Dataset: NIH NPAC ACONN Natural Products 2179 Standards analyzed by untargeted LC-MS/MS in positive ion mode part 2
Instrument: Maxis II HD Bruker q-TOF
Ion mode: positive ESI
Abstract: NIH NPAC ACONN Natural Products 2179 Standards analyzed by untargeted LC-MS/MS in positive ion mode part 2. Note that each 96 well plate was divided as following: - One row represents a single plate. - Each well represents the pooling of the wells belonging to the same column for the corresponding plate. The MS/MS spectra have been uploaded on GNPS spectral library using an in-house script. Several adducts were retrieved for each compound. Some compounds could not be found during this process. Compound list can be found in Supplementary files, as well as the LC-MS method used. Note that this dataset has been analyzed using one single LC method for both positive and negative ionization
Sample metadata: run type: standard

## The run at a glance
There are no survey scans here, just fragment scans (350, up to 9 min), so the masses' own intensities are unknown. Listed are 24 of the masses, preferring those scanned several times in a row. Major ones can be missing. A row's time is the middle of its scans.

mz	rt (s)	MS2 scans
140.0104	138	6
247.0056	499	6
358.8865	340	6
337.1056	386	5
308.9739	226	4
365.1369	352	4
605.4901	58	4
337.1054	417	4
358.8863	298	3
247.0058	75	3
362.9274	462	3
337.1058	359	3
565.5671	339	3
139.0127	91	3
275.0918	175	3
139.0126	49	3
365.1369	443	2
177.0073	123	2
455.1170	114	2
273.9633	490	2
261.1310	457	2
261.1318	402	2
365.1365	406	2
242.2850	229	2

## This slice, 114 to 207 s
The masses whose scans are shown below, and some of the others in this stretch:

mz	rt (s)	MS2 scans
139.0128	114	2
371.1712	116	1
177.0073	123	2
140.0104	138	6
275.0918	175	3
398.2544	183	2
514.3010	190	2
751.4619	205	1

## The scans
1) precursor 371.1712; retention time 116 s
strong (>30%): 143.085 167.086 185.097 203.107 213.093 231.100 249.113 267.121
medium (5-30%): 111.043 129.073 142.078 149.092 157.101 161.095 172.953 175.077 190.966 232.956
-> Composition C18H27O8+; not identified further.

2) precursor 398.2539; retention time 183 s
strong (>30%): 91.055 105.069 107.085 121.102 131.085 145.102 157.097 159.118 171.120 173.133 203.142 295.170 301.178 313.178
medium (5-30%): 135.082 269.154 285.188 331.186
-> Composition C21H36NO6+; not identified further.

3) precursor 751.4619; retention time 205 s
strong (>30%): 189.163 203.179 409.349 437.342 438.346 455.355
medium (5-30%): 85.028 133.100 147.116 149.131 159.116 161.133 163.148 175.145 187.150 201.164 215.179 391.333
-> [M+H]+ of C41H66O12: alpha-Hederin, CC1OC(OC2C(OC3CCC4(C)C(CCC5(C)C4CC=C4C6CC(C)(C)CCC6(C(=O)O)CCC45C)C3(C)CO)OCC(O)C2O)C(O)C(O)C1O, or an isomer much like it.
Candidates for C41H66O12 [M+H]+, with the chance of each:
- alpha-Hederin, CC1OC(OC2C(OC3CCC4(C)C(CCC5(C)C4CC=C4C6CC(C)(C)CCC6(C(=O)O)CCC45C)C3(C)CO)OCC(O)C2O)C(O)C(O)C1O (0.43)
- Pulchinenoside A, C=C(C)C1CCC2(C(=O)O)CCC3(C)C(CCC4C5(C)CCC(OC6OCC(O)C(O)C6OC6OC(C)C(O)C(O)C6O)C(C)(CO)C5CCC43C)C12 (0.07)
- CC1OC(OC2COC(OC3CCC4(C)C(CCC5(C)C4CC=C4C6CC(C)(C)CCC6(C(=O)O)CCC45C)C3(C)CO)C(O)C2O)C(O)C(O)C1O (0.04)
- not listed (0.46)

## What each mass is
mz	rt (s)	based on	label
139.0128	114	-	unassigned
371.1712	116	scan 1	C18H27O8+
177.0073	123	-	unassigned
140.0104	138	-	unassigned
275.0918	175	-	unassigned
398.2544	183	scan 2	C21H36NO6+
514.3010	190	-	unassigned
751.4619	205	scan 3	alpha-Hederin or an isomer, C41H66O12 [M+H]+